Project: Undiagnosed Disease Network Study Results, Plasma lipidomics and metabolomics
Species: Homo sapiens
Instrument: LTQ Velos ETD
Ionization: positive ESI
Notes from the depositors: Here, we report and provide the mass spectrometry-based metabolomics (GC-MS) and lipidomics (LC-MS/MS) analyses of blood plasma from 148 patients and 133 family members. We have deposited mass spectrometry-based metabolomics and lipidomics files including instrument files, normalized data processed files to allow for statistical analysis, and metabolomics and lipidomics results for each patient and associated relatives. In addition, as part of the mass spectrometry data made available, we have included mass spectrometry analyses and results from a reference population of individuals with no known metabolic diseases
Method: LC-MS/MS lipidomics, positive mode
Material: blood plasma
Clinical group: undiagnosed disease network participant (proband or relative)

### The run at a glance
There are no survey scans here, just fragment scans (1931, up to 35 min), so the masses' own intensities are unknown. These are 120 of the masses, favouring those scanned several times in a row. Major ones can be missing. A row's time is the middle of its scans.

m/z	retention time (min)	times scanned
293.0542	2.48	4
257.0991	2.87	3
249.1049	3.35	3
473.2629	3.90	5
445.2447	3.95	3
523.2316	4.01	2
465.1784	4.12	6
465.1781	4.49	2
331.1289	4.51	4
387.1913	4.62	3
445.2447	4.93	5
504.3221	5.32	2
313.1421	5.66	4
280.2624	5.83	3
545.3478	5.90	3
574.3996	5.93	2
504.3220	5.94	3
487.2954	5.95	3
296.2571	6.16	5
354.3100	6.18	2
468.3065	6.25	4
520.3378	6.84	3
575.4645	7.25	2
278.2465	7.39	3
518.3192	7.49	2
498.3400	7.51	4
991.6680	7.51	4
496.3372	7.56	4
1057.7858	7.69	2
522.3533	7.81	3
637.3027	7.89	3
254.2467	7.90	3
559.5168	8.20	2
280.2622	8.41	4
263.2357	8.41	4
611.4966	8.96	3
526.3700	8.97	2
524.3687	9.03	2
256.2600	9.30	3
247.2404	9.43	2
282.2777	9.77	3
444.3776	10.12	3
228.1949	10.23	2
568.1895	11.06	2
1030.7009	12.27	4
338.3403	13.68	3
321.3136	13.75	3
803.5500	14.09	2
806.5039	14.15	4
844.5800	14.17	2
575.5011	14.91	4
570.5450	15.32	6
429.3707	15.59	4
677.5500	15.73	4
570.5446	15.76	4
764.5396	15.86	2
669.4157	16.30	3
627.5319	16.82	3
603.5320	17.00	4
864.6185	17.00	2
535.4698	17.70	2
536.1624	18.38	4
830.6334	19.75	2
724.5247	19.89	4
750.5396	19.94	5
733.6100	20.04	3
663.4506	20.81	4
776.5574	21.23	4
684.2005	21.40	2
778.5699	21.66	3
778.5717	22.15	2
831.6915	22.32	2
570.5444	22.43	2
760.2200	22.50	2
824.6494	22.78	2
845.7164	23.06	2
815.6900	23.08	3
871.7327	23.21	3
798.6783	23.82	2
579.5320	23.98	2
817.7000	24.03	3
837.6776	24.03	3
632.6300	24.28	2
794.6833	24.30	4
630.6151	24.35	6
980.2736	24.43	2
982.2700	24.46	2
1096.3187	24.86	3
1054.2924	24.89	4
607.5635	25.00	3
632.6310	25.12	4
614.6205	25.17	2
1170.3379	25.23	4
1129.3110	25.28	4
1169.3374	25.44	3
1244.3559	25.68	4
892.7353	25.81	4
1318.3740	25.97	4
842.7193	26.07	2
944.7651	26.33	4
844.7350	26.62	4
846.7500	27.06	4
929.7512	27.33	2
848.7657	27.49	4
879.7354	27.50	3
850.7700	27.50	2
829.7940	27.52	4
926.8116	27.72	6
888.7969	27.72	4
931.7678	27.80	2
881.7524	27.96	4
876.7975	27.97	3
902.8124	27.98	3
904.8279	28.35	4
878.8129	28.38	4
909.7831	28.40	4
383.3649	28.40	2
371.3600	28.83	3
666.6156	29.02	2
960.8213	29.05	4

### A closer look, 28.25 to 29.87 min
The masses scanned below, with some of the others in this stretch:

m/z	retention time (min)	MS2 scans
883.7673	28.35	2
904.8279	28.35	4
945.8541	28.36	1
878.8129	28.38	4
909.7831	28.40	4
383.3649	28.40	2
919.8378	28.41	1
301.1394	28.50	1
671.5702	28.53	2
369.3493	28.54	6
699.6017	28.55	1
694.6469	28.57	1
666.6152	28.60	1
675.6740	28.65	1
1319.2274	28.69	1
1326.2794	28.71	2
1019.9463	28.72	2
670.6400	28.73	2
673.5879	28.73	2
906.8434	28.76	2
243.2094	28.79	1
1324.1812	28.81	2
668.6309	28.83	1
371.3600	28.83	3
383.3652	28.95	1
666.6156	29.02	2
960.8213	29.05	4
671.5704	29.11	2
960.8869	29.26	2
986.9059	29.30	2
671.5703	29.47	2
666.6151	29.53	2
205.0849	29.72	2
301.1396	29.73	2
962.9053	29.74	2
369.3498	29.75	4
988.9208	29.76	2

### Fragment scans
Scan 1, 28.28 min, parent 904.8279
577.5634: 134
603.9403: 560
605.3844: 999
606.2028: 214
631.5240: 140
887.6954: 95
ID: Tentative composition C57H110NO6+. Some main peaks are unassigned, so the spectrum may be mixed.

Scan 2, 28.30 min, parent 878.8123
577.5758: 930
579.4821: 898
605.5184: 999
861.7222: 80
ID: Tentative composition C55H108NO6+. A better scan would help confirm this.
Fragment ions:
579.4821 C35H65NO5+•

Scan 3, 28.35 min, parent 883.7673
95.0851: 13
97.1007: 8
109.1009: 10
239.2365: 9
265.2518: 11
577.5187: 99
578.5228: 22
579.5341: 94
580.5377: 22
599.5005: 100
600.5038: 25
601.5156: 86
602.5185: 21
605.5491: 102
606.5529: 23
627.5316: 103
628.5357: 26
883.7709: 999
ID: C55H104NaO6+; most likely C55H104O6 as [M+Na]+. No structure assigned. Likely class: Glycerolipids.
Fragment ions:
95.0851 C7H11+
97.1007 C7H13+
109.1009 C8H13+
239.2365 C16H31O+
265.2518 C18H33O+
577.5187 C37H69O4+
579.5341 C37H71O4+
599.5005 C37H68NaO4+
605.5491 C39H73O4+
627.5316 C39H72NaO4+
883.7709 C55H104NaO6+ (precursor)

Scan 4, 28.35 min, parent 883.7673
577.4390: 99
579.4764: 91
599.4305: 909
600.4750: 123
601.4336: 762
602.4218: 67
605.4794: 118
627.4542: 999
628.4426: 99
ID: Composition C55H104NaO6+; not identified further. A better scan would help confirm this. Some main peaks are unassigned, so the spectrum may be mixed.

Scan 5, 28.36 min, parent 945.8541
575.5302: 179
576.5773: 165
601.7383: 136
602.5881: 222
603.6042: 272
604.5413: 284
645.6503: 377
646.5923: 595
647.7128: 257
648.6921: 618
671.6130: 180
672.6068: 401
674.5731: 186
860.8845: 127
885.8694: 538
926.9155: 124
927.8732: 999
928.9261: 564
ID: Tentative composition C59H113N2O6+. Another ion of the same compound would help confirm this.

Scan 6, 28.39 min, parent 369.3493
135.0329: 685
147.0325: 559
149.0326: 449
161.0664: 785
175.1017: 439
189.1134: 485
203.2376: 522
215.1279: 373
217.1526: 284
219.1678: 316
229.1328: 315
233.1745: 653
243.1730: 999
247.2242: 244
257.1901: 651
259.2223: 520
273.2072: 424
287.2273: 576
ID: Composition C27H45+; not identified further. A better scan would help confirm this. Some main peaks are unassigned, so the spectrum may be mixed.

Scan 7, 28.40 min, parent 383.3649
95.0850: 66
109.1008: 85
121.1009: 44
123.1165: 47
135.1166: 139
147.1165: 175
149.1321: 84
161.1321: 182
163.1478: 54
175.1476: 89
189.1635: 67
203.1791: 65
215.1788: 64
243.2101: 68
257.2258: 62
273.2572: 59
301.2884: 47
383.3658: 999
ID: Composition C28H47+; not identified further. Likely class: Steroids and steroid derivatives.
Fragment ions:
95.0850 C7H11+
109.1008 C8H13+
121.1009 C9H13+
123.1165 C9H15+
135.1166 C10H15+
147.1165 C11H15+
149.1321 C11H17+
161.1321 C12H17+
163.1478 C12H19+
175.1476 C13H19+
189.1635 C14H21+ (C14H26 lost)
203.1791 C15H23+ (C13H24 lost)
215.1788 C16H23+ (C12H24 lost)
243.2101 C18H27+ (C10H20 lost)
257.2258 C19H29+ (C9H18 lost)
273.2572 C20H33+ (C8H14 lost)
301.2884 C22H37+ (C6H10 lost)
383.3658 C28H47+ (precursor)

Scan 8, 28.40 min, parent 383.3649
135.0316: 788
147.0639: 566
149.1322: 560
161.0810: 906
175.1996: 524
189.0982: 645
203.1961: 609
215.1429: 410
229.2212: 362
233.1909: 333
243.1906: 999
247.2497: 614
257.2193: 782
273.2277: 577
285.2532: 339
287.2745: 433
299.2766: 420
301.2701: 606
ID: Composition C28H47+; not identified further. A better scan would help confirm this. Some main peaks are unassigned, so the spectrum may be mixed.

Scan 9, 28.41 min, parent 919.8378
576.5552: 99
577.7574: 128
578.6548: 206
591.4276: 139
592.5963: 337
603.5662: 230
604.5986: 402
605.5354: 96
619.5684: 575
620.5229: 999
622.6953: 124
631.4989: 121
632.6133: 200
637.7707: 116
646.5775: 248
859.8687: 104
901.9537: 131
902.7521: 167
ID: Tentative composition C57H111N2O6+. Another ion of the same compound would help confirm this.

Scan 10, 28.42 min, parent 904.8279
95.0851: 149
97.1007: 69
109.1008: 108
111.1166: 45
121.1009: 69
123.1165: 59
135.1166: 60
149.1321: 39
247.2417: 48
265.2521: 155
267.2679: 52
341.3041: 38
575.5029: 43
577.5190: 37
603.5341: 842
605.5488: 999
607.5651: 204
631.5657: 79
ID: triacylglycerol; TG 54:2; C57H106O6; [M+NH4]+.
Fragment ions:
95.0851 C7H11+
97.1007 C7H13+
109.1008 C8H13+
111.1166 C8H15+
121.1009 C9H13+
123.1165 C9H15+
135.1166 C10H15+
247.2417 C18H31+
265.2521 C18H33O+
267.2679 C18H35O+
575.5029 C37H67O4+
603.5341 C39H71O4+
605.5488 C39H73O4+
607.5651 C39H75O4+
631.5657 C41H75O4+

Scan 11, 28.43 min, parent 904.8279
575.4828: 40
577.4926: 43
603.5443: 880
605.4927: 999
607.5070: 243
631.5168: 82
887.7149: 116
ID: Composition C57H110NO6+; not identified further. A better scan would help confirm this. Some main peaks are unassigned, so the spectrum may be mixed.

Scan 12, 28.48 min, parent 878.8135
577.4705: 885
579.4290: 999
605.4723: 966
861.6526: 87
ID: Appears at about the same time as scan 3, and the two masses fit one molecule, C55H104O6, as [M+Na]+ there and [M+NH4]+ here. The ion is then C55H108NO6+.

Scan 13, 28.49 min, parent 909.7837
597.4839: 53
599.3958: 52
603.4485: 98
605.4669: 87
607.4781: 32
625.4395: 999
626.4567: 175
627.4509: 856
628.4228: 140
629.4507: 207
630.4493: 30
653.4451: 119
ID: Elutes with scan 10, and the two masses fit one molecule, C57H106O6, as [M+NH4]+ there and [M+Na]+ here. So this ion is probably C57H106NaO6+.

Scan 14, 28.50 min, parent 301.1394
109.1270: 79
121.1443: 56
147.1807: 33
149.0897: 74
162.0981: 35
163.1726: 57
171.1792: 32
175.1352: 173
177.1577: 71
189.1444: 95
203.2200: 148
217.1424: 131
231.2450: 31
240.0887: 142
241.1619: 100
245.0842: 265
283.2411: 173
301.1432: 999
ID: No confident formula. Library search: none.

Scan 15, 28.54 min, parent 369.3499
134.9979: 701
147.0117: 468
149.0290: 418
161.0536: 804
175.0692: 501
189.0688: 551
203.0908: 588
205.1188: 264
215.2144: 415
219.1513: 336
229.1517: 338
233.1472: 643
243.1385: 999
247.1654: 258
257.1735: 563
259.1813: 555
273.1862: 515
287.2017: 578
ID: Composition C27H45+; not identified further. A better scan would help confirm this. Some main peaks are unassigned, so the spectrum may be mixed.

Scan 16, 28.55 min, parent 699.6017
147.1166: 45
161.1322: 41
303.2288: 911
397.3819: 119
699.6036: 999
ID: [M+Na]+ of C47H80O2; probably SE 29:1/18:2, CCCCCC=CCC=CCCCCCCCC(=O)OC1CCC2(C)C(=CCC3C2CCC2(C)C(C(C)CCC(CC)C(C)C)CCC32)C1 or a near isomer. Likely class: Steroids and steroid derivatives.
Fragment ions:
147.1166 C11H15+
161.1322 C12H17+
303.2288 C18H32NaO2+
397.3819 C29H49+
699.6036 C47H80NaO2+ (precursor)

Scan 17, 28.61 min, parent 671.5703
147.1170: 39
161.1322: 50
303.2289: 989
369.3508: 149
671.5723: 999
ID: A weak lead: CE 18:2, C45H76O2, [M+Na]+.
Fragment ions:
161.1322 C12H17+
303.2289 C18H32NaO2+
369.3508 C27H45+
671.5723 C45H76NaO2+ (precursor)

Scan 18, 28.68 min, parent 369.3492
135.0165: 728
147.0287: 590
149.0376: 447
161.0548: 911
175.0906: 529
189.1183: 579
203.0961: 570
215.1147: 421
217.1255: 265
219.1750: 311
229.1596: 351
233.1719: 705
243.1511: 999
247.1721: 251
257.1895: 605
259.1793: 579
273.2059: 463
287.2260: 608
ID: Composition C27H45+; not identified further. A better scan would help confirm this. Some main peaks are unassigned, so the spectrum may be mixed.

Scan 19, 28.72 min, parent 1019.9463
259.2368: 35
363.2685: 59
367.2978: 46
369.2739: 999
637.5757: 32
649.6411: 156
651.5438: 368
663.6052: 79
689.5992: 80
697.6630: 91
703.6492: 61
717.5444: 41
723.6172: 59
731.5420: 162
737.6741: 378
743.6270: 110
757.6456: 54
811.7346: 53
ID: Tentative composition C72H123O2+. A better scan would help confirm this. Some main peaks are unassigned, so the spectrum may be mixed.

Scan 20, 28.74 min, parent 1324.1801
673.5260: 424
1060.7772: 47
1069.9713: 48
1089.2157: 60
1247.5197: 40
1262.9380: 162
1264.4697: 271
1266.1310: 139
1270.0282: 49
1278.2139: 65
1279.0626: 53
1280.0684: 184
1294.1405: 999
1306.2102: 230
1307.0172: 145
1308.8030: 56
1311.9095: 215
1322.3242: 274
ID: Tentative composition C90H156NaO4+. Another ion of the same compound would help confirm this.

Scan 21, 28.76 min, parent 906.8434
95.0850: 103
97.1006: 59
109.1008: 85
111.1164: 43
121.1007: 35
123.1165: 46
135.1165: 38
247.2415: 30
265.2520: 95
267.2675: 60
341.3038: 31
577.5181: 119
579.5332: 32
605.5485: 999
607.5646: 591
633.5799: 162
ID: Level 3: TG 54:1 | C57H108O6 | [M+NH4]+.
Fragment ions:
95.0850 C7H11+
97.1006 C7H13+
109.1008 C8H13+
111.1164 C8H15+
123.1165 C9H15+
265.2520 C18H33O+
267.2675 C18H35O+
577.5181 C37H69O4+
605.5485 C39H73O4+
607.5646 C39H75O4+
633.5799 C41H77O4+

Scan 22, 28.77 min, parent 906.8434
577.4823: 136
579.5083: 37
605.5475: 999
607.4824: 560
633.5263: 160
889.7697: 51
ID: C57H112NO6+; most likely C57H108O6 as [M+NH4]+. No structure assigned. Likely class: Glycerolipids. A better scan would help confirm this.
Fragment ions:
605.5475 C39H73O4+

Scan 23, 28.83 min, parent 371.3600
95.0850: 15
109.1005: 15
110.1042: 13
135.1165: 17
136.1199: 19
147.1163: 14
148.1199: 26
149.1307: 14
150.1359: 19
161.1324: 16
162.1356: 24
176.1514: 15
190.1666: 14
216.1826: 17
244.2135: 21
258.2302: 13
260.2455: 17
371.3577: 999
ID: Fragments with one fitting formula: 161.1324 C12H17+, 147.1163 C11H15+, 135.1165 C10H15+, 109.1005 C8H13+, 95.0850 C7H11+. Candidate ion formulas, none certain: C22H47N2O2+, score 0.09. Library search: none.

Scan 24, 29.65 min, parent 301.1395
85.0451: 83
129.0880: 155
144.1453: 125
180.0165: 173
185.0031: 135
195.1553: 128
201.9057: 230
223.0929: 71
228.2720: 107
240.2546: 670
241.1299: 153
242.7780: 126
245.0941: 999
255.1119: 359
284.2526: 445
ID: Tentative composition C16H22NaO4+. A better scan would help confirm this.

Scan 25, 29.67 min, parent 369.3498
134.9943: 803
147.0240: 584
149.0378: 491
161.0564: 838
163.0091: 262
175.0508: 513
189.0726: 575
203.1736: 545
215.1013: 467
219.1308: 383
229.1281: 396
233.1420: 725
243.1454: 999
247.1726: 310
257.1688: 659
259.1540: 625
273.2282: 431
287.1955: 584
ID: Composition C27H45+; not identified further. A better scan would help confirm this. Some main peaks are unassigned, so the spectrum may be mixed.

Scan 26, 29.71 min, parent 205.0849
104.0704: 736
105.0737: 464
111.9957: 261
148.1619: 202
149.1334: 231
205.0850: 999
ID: Tentative composition C12H13O3+. A better scan would help confirm this.

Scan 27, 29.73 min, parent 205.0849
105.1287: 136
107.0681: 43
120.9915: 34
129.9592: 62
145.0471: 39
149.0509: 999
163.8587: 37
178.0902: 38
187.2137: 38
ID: Tentative composition C12H13O3+. A better scan would help confirm this. Some main peaks are unassigned, so the spectrum may be mixed.

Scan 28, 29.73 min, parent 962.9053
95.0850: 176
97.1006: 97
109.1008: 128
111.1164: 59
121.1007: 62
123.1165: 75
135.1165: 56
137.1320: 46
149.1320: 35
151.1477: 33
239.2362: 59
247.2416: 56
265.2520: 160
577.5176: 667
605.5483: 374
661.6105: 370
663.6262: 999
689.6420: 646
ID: Level 3: TG 58:1 | C61H116O6 | [M+NH4]+.
Fragment ions:
95.0850 C7H11+
97.1006 C7H13+
109.1008 C8H13+
111.1164 C8H15+
121.1007 C9H13+
123.1165 C9H15+
135.1165 C10H15+
137.1320 C10H17+
239.2362 C16H31O+
247.2416 C18H31+
265.2520 C18H33O+
577.5176 C37H69O4+
605.5483 C39H73O4+
661.6105 C43H81O4+
663.6262 C43H83O4+
689.6420 C45H85O4+

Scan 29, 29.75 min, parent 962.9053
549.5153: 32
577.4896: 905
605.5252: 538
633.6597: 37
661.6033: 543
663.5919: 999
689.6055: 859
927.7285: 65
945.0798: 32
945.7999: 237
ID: Tentative composition C61H120NO6+.

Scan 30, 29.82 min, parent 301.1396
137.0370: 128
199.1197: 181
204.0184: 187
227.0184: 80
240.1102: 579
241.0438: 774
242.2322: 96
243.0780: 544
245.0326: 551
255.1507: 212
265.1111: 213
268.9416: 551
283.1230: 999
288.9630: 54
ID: Tentative composition C16H22NaO4+. A better scan would help confirm this.

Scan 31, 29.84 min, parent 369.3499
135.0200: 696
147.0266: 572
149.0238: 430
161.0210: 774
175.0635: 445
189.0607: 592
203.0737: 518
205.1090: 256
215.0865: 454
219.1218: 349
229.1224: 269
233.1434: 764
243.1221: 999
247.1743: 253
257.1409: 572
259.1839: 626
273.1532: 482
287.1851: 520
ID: Composition C27H45+; not identified further. A better scan would help confirm this. Some main peaks are unassigned, so the spectrum may be mixed.

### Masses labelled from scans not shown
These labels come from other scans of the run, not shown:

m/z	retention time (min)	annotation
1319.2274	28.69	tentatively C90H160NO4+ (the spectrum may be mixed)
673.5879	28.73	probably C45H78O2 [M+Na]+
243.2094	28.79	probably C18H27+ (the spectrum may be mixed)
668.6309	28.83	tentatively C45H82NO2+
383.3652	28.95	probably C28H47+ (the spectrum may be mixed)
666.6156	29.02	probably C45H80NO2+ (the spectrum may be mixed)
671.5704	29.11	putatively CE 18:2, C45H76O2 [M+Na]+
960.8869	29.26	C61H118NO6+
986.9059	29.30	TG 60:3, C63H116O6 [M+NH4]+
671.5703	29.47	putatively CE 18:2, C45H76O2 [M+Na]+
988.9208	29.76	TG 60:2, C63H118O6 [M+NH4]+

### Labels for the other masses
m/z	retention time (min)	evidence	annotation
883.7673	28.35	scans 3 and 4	probably C55H104O6 [M+Na]+
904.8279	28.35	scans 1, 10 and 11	TG 54:2, C57H106O6 [M+NH4]+
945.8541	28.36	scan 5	tentatively C59H113N2O6+
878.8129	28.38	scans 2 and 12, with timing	probably [M+NH4]+ of the molecule that gives 883.7673 (C55H104O6)
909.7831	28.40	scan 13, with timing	probably [M+Na]+ of the molecule that gives 904.8279 (TG 54:2)
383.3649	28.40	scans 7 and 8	C28H47+
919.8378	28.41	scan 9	tentatively C57H111N2O6+
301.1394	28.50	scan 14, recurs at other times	not assigned (perhaps background, or a peak's tail)
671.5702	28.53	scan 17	tentatively CE 18:2, C45H76O2 [M+Na]+
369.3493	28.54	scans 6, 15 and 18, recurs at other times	probably C27H45+ (the spectrum may be mixed) (perhaps background, or a peak's tail)
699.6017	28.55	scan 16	likely SE 29:1/18:2 or an isomer, C47H80O2 [M+Na]+
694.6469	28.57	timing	probably [M+NH4]+ of the molecule that gives 699.6017 (likely SE 29:1/18:2 or an isomer)
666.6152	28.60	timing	probably [M+NH4]+ of the molecule that gives 671.5702 (tentatively CE 18:2)
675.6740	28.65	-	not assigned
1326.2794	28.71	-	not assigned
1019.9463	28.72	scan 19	tentatively C72H123O2+ (the spectrum may be mixed)
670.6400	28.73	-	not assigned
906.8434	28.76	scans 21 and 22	TG 54:1, C57H108O6 [M+NH4]+
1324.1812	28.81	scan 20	tentatively C90H156NaO4+
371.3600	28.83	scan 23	not assigned
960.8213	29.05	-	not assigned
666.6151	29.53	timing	probably [M+NH4]+ of the molecule that gives 671.5703 (putatively CE 18:2)
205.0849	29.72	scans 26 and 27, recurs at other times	tentatively C12H13O3+ (perhaps background, or a peak's tail)
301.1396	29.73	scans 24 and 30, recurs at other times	tentatively C16H22NaO4+ (perhaps background, or a peak's tail)
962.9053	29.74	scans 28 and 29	TG 58:1, C61H116O6 [M+NH4]+
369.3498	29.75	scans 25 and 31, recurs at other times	probably C27H45+ (the spectrum may be mixed) (perhaps background, or a peak's tail)

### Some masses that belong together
- At 28.35 min, 2 masses probably come from one molecule, C55H104O6: 883.7673 [M+Na]+ and 878.8129 [M+NH4]+.
- At 28.35 min, 2 masses probably come from one molecule, TG 54:2 (C57H106O6): 904.8279 [M+NH4]+ and 909.7831 [M+Na]+.
- At 28.53 min, 2 masses probably come from one molecule, tentatively CE 18:2 (C45H76O2): 671.5702 [M+Na]+ and 666.6152 [M+NH4]+.
- At 28.55 min, 2 masses probably come from one molecule, likely SE 29:1/18:2 or an isomer (C47H80O2): 699.6017 [M+Na]+ and 694.6469 [M+NH4]+.
- At 29.47 min, 2 masses probably come from one molecule, putatively CE 18:2 (C45H76O2): 671.5703 [M+Na]+ and 666.6151 [M+NH4]+.